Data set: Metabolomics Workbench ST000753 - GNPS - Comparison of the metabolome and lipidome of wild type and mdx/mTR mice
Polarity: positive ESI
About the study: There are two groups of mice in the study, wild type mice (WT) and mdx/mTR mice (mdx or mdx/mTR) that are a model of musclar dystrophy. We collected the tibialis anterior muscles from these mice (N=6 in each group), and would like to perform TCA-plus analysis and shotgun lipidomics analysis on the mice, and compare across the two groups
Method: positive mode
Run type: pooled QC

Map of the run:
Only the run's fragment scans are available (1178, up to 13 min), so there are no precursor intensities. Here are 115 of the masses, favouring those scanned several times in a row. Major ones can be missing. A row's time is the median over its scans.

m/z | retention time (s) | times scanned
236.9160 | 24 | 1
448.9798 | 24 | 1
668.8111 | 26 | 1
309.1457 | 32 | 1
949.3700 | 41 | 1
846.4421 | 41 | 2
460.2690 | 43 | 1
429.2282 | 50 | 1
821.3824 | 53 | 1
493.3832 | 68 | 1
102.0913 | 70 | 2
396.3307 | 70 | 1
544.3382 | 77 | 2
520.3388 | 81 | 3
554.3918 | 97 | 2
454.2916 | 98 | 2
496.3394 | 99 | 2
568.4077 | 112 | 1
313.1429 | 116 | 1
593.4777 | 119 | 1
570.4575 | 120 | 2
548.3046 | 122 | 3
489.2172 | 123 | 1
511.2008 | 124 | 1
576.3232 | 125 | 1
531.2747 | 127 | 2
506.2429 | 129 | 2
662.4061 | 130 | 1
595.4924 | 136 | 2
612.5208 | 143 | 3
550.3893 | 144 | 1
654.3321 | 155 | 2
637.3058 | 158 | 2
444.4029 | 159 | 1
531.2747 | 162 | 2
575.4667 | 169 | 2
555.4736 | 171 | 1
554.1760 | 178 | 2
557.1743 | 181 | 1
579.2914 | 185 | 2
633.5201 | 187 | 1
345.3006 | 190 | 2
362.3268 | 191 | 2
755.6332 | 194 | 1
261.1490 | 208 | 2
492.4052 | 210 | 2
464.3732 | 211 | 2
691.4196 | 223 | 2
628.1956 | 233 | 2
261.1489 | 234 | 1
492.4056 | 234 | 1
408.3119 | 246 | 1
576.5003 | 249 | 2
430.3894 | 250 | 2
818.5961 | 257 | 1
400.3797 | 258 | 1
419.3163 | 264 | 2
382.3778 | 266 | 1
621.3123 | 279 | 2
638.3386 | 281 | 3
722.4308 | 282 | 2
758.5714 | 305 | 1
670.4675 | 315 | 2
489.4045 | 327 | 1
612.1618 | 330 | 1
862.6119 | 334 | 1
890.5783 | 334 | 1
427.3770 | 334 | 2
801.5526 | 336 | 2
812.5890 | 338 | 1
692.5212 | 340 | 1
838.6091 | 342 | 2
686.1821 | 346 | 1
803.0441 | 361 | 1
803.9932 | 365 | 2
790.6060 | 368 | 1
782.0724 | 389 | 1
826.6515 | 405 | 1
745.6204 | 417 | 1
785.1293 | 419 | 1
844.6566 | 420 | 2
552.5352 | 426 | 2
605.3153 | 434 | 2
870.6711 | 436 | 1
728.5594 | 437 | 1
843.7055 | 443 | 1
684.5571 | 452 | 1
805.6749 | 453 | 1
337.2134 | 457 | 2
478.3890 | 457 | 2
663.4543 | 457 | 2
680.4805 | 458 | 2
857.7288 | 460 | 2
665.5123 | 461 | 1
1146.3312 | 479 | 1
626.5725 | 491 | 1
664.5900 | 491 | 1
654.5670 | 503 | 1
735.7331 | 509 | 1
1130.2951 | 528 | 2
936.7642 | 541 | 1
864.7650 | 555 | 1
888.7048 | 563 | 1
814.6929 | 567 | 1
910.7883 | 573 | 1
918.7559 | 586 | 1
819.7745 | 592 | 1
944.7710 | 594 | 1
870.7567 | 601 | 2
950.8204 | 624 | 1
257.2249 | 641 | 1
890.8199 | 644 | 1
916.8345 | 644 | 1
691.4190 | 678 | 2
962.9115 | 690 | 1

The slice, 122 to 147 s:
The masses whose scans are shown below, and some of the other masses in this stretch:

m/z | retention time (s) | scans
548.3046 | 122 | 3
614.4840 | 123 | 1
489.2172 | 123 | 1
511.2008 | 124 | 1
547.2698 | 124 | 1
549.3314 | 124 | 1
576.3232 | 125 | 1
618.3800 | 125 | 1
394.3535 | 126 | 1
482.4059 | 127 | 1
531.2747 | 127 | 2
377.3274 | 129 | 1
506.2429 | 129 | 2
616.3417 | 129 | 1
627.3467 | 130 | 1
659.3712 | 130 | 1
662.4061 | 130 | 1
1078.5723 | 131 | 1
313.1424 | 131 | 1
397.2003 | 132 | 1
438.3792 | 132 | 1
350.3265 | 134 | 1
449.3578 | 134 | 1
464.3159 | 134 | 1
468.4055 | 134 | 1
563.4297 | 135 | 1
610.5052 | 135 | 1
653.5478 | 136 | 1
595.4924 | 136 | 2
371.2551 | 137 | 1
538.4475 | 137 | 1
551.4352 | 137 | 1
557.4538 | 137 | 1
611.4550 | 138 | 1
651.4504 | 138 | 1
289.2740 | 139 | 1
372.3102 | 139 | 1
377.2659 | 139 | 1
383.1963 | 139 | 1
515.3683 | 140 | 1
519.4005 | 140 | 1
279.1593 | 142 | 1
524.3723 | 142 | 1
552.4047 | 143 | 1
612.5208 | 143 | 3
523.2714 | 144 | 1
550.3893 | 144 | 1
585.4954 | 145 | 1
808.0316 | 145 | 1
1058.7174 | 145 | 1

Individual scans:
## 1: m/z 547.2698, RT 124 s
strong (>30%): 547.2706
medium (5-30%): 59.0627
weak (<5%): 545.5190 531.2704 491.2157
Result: Ion formula probably C25H45N2O7P2+. This ion alone may not settle the call.

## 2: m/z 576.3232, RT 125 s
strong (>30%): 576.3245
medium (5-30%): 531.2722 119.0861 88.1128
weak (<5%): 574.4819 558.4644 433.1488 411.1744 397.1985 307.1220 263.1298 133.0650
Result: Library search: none. Formula: undetermined. Low-mass fragments fit 119.0861 C9H11+, 88.1128 C5H14N+.

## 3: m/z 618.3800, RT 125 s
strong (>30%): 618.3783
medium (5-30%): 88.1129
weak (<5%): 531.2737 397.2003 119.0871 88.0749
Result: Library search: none. Ranked ion formulas (unconfirmed): C38H52NO6+, score 0.31. Low-mass fragments fit 88.1129 C5H14N+.

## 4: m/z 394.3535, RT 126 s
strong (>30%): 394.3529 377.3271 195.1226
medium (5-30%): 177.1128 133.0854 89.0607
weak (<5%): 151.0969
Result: C21H48NO5+; most likely C21H44O5 as [M+NH4]+. No structure assigned. Estimated probability 0.95. Likely class: Organooxygen compounds.
Possible structures for C21H44O5 [M+NH4]+ (probability):
  2-[2-[2-(2-tridecoxyethoxy)ethoxy]ethoxy]ethanol, CCCCCCCCCCCCCOCCOCCOCCOCCO, p=0.26
  2-[2-[2-[2-(11-methyldodecoxy)ethoxy]ethoxy]ethoxy]ethanol, CC(C)CCCCCCCCCCOCCOCCOCCOCCO, p=0.03
  something else, p=0.71
Annotated peaks:
  195.1226 C8H19O5+
  377.3271 C21H45O5+ (NH3 lost)
  394.3529 C21H48NO5+ precursor

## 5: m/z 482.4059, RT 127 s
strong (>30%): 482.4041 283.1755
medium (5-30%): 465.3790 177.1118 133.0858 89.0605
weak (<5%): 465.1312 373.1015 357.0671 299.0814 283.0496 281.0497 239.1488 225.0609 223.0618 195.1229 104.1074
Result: C25H56NO7+; most likely C25H52O7 as [M+NH4]+. No structure assigned. Estimated probability 0.93. Likely class: Organooxygen compounds.
Possible structures for C25H52O7 [M+NH4]+ (probability):
  CCCCCCCCCCCCCOCCOCCOCCOCCOCCOCCO, p=0.22
  CCCCCCCCCCCC(C)OCCOCCOCCOCCOCCOCCO (in silico), p=0.10
  something else, p=0.68
Annotated peaks:
  283.1755 C12H27O7+
  465.3790 C25H53O7+ (NH3 lost)
  482.4041 C25H56NO7+ precursor

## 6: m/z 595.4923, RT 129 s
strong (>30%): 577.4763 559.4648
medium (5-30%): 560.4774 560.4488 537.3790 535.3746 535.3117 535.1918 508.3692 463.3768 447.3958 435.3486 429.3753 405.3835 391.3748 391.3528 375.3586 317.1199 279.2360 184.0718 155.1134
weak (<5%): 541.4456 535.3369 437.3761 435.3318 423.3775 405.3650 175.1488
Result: Ion formula C36H67O6+; adduct and structure open. A better scan would help confirm this.

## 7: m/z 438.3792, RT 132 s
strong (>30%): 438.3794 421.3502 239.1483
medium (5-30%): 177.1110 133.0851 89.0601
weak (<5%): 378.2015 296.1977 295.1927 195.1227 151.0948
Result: C23H52NO6+; most likely C23H48O6 as [M+NH4]+. No structure assigned. Estimated probability 0.98.
Possible structures for C23H48O6 [M+NH4]+ (probability):
  2-[2-[2-[2-(2-tridecoxyethoxy)ethoxy]ethoxy]ethoxy]ethanol, CCCCCCCCCCCCCOCCOCCOCCOCCOCCO, p=0.20
  CCCCCCCCCCCC(C)OCCOCCOCCOCCOCCO (in silico), p=0.08
  CC(C)CC(C)CCCC(C)CCOCCOCCOCCOCCOCCO, p=0.03
  something else, p=0.69
Annotated peaks:
  239.1483 C10H23O6+
  421.3502 C23H49O6+ (NH3 lost)
  438.3794 C23H52NO6+ precursor

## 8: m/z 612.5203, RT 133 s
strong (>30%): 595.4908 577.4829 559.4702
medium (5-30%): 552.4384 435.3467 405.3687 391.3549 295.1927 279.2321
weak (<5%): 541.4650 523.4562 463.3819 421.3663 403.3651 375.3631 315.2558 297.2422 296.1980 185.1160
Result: C36H70NO6+; most likely C36H66O6 as [M+NH4]+. No structure assigned. Estimated probability 0.85.
Annotated peaks:
  279.2321 C18H31O2+
  391.3549 C26H47O2+
  552.4384 C33H60O6+•
  559.4702 C36H63O4+ (2 H2O + NH3 lost)
  577.4829 C36H65O5+ (H2O + NH3 lost)
  595.4908 C36H67O6+ (NH3 lost)

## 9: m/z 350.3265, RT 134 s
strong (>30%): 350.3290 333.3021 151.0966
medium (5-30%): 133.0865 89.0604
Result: Tentatively 2-[2-(2-tridecoxyethoxy)ethoxy]ethanol, CCCCCCCCCCCCCOCCOCCOCCO or a related isomer (C19H40O4, [M+NH4]+). Estimated probability 0.51. Likely class: Organooxygen compounds.
Annotated peaks:
  151.0966 C6H15O4+
  350.3290 C19H44NO4+ precursor

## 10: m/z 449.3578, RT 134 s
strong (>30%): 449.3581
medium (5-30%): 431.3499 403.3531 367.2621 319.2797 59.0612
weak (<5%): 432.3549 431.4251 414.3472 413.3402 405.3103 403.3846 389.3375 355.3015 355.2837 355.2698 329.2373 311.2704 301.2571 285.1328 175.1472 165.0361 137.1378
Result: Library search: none. Ranked ion formulas (unconfirmed): C23H49N2O6+, score 0.37. Mass differences fit CH2O2 to 403.3531, C2H4O2 to 389.3375. Low-mass fragments fit 59.0612 C2H7N2+.

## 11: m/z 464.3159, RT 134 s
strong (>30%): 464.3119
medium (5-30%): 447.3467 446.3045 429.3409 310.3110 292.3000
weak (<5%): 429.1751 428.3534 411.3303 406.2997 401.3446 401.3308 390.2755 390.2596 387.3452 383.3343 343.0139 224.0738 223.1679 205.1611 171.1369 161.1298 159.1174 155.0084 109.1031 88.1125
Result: Probably LPE O-18:2, C23H46NO6P, as [M+H]+. A better scan would help confirm this. Estimated probability 0.72.
Annotated peaks:
  88.1125 C5H14N+
  159.1174 C12H15+
  171.1369 C10H19O2+
  223.1679 C14H23O2+
  292.3000 C20H38N+
  310.3110 C20H40NO+
  390.2755 C20H41NO4P+ (C3H6O2 lost)
  446.3045 C23H45NO5P+ (H2O lost)
  464.3119 C23H47NO6P+ precursor

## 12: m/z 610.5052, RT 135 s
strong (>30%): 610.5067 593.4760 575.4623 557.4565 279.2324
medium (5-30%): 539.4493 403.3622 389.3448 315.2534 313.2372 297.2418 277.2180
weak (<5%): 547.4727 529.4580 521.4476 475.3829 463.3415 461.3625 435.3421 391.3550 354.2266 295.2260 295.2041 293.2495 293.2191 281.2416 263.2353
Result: C36H68NO6+; most likely C36H64O6 as [M+NH4]+. No structure assigned. Estimated probability 0.98.
Annotated peaks:
  279.2324 C18H31O2+
  295.2260 C18H31O3+
  297.2418 C18H33O3+
  313.2372 C18H33O4+
  315.2534 C18H35O4+
  557.4565 C36H61O4+ (2 H2O + NH3 lost)
  593.4760 C36H65O6+ (NH3 lost)
  610.5067 C36H68NO6+ precursor

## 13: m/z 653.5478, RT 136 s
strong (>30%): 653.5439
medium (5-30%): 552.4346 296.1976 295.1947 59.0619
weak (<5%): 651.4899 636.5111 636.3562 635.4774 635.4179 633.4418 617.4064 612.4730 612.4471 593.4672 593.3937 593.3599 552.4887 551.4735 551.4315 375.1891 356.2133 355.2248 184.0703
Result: Ion formula C38H73N2O6+; adduct and structure open. This ion alone may not settle the call. Estimated probability 0.91.
Annotated peaks:
  295.1947 C20H25NO+•
  296.1976 C17H28O4+•
  551.4315 C33H59O6+
  552.4346 C33H60O6+•
  593.4672 C35H63NO6+•
  653.5439 C38H73N2O6+ precursor

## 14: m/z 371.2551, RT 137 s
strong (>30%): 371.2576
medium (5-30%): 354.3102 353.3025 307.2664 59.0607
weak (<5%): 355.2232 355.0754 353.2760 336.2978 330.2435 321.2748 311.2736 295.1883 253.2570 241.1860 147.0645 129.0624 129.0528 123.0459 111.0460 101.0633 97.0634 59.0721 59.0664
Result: Appears at about the same time as scan 9, and together they fit one molecule, C19H40O4, as [M+NH4]+ there and [M+K]+ here. That would make the ion C19H40KO4+.

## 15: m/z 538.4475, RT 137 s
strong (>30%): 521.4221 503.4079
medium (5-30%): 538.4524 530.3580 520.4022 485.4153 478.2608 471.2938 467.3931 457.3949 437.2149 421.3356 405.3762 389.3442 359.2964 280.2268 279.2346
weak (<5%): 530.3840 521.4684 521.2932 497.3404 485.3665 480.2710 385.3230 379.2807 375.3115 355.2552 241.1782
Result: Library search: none. Formula: undetermined. Mass differences fit NH3 to 521.4221, H2O + NH3 to 503.4079.

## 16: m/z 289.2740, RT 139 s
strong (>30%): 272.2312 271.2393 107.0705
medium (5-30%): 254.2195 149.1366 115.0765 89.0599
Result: Ion formula probably C17H37O3+. This ion alone may not settle the call.

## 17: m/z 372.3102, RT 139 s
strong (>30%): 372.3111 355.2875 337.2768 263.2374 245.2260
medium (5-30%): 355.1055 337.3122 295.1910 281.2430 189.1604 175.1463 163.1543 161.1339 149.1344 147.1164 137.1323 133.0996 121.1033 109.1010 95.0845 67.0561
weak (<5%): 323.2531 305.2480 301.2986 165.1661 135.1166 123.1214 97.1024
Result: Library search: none. Formula: undetermined. Low-mass fragments fit 163.1543 C6H19N4O+, 147.1164 C11H15+, 137.1323 C10H17+, 109.1010 C8H13+.

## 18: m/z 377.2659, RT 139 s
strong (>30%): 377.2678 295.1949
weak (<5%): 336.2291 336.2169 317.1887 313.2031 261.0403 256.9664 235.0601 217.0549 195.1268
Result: Ion formula C21H38NaO4+; adduct and structure open. This ion alone may not settle the call.

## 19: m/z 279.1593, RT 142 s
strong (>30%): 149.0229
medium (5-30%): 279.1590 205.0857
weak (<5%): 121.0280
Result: C16H23O4+; most likely C16H22O4 as [M+H]+. No structure assigned. Estimated probability 0.91. Likely class: Benzene and substituted derivatives.
Possible structures for C16H22O4 [M+H]+ (probability):
  Dibutyl phthalate, CCCCOC(=O)c1ccccc1C(=O)OCCCC, p=0.38
  Diisobutyl phthalate, CC(C)COC(=O)c1ccccc1C(=O)OCC(C)C, p=0.06
  Octyl hydrogen phthalate, CCCCCCCCOC(=O)c1ccccc1C(=O)O, p=0.06
  Butyl isobutyl phthalate, CCCCOC(=O)c1ccccc1C(=O)OCC(C)C, p=0.04
  something else, p=0.46
Annotated peaks:
  121.0280 C7H5O2+
  149.0229 C8H5O3+
  205.0857 C12H13O3+ (C4H10O lost)
  279.1590 C16H23O4+ precursor

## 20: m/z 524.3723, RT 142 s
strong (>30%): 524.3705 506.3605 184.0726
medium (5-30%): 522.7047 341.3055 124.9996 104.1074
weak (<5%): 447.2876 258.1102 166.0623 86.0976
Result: lysophosphatidylcholine; LPC 18:0; C26H54NO7P; [M+H]+.
Annotated peaks:
  104.1074 C5H14NO+
  124.9996 C2H6O4P+
  166.0623 C5H13NO3P+
  184.0726 C5H15NO4P+
  258.1102 C8H21NO6P+
  341.3055 C21H41O3+
  447.2876 C23H44O6P+
  506.3605 C26H53NO6P+ (H2O lost)
  524.3705 C26H55NO7P+ precursor

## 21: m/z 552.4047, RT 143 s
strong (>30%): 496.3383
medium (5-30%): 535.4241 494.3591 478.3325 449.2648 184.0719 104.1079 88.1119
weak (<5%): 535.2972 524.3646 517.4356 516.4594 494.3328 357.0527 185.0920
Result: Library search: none. Ranked ion formulas (unconfirmed): C35H54NO4+, score 0.40. Low-mass fragments fit 104.1079 C5H14NO+, 88.1119 C5H14N+.

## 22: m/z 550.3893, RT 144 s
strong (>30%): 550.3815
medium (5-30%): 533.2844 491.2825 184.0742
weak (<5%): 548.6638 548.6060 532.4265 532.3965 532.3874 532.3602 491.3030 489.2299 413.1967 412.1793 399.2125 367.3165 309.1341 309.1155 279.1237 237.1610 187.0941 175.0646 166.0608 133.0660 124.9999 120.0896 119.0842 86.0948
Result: [M+H]+ of LPC 20:1, C28H56NO7P (rule-based lipid annotation).
Annotated peaks:
  184.0742 C5H15NO4P+
  550.3815 C28H57NO7P+ precursor

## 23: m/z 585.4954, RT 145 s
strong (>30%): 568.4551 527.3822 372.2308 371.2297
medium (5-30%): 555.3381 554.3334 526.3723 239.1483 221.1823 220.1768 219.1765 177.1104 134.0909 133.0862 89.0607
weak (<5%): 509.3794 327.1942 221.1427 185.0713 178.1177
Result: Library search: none. Formula: undetermined. Low-mass fragments fit 133.0862 C6H13O3+, 89.0607 C4H9O2+. Possible markers: 133.0862 (polyethylene glycol unit).

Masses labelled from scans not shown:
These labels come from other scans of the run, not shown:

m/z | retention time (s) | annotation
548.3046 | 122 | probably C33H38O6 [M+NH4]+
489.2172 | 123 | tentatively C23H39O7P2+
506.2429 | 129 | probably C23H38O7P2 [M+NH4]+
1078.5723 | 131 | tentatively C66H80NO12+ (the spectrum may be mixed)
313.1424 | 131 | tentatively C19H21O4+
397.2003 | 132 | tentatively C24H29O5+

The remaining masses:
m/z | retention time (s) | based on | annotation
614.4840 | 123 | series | probably an ethoxylated polymer, in a series 44.026 Da apart in neutral mass
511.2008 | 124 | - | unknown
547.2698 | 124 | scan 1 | tentatively C25H45N2O7P2+
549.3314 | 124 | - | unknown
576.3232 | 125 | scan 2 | unknown
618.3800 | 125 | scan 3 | unknown
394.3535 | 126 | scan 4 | probably C21H44O5 [M+NH4]+, in a PEG-type series, so probably a contaminant
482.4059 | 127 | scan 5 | probably C25H52O7 [M+NH4]+, in a PEG-type series, so probably a contaminant
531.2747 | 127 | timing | probably [M+H]+ of the molecule that gives 548.3046 (C33H38O6)
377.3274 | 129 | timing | probably [M+H]+ of the molecule that gives 394.3535 (C21H44O5), in a PEG-type series, so probably a contaminant
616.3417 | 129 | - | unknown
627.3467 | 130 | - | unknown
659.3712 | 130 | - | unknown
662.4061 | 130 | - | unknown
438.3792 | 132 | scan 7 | probably C23H48O6 [M+NH4]+, in a PEG-type series, so probably a contaminant
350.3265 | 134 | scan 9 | tentatively 2-[2-(2-tridecoxyethoxy)ethoxy]ethanol or an isomer, C19H40O4 [M+NH4]+, usually a lab contaminant
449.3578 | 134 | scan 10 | unknown
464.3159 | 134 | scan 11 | likely LPE O-18:2, C23H46NO6P [M+H]+
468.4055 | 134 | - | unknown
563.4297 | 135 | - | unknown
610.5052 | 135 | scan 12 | probably C36H64O6 [M+NH4]+
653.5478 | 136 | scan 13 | probably C38H73N2O6+
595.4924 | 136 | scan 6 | probably C36H67O6+
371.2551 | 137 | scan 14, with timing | probably [M+K]+ of the molecule that gives 350.3265 (tentatively 2-[2-(2-tridecoxyethoxy)ethoxy]ethanol or an isomer), usually a lab contaminant
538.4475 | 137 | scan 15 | unknown
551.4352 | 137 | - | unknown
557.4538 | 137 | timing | probably [M+H-2H2O]+ of the molecule that gives 610.5052 (C36H64O6)
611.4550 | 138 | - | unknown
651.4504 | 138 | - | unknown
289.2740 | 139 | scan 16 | tentatively C17H37O3+
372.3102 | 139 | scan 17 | unknown
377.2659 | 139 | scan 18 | probably C21H38NaO4+
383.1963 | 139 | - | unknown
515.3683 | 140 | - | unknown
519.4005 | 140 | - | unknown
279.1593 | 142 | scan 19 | probably C16H22O4 [M+H]+
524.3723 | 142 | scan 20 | LPC 18:0, C26H54NO7P [M+H]+
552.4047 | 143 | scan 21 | unknown
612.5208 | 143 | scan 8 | probably C36H66O6 [M+NH4]+
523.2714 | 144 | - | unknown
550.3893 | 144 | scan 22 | LPC 20:1, C28H56NO7P [M+H]+
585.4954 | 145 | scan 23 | unknown
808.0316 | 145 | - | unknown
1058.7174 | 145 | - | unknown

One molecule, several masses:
- At 122 s, 2 masses probably come from one molecule, C33H38O6: 548.3046 [M+NH4]+ and 531.2747 [M+H]+.
- At 126 s, 2 masses probably come from one molecule, C21H44O5, in a PEG-type series, so probably a contaminant: 394.3535 [M+NH4]+ and 377.3274 [M+H]+.
- At 134 s, 2 masses probably come from one molecule, tentatively 2-[2-(2-tridecoxyethoxy)ethoxy]ethanol or an isomer (C19H40O4), usually a lab contaminant: 350.3265 [M+NH4]+ and 371.2551 [M+K]+.
- At 135 s, 2 masses probably come from one molecule, C36H64O6: 610.5052 [M+NH4]+ and 557.4538 [M+H-2H2O]+.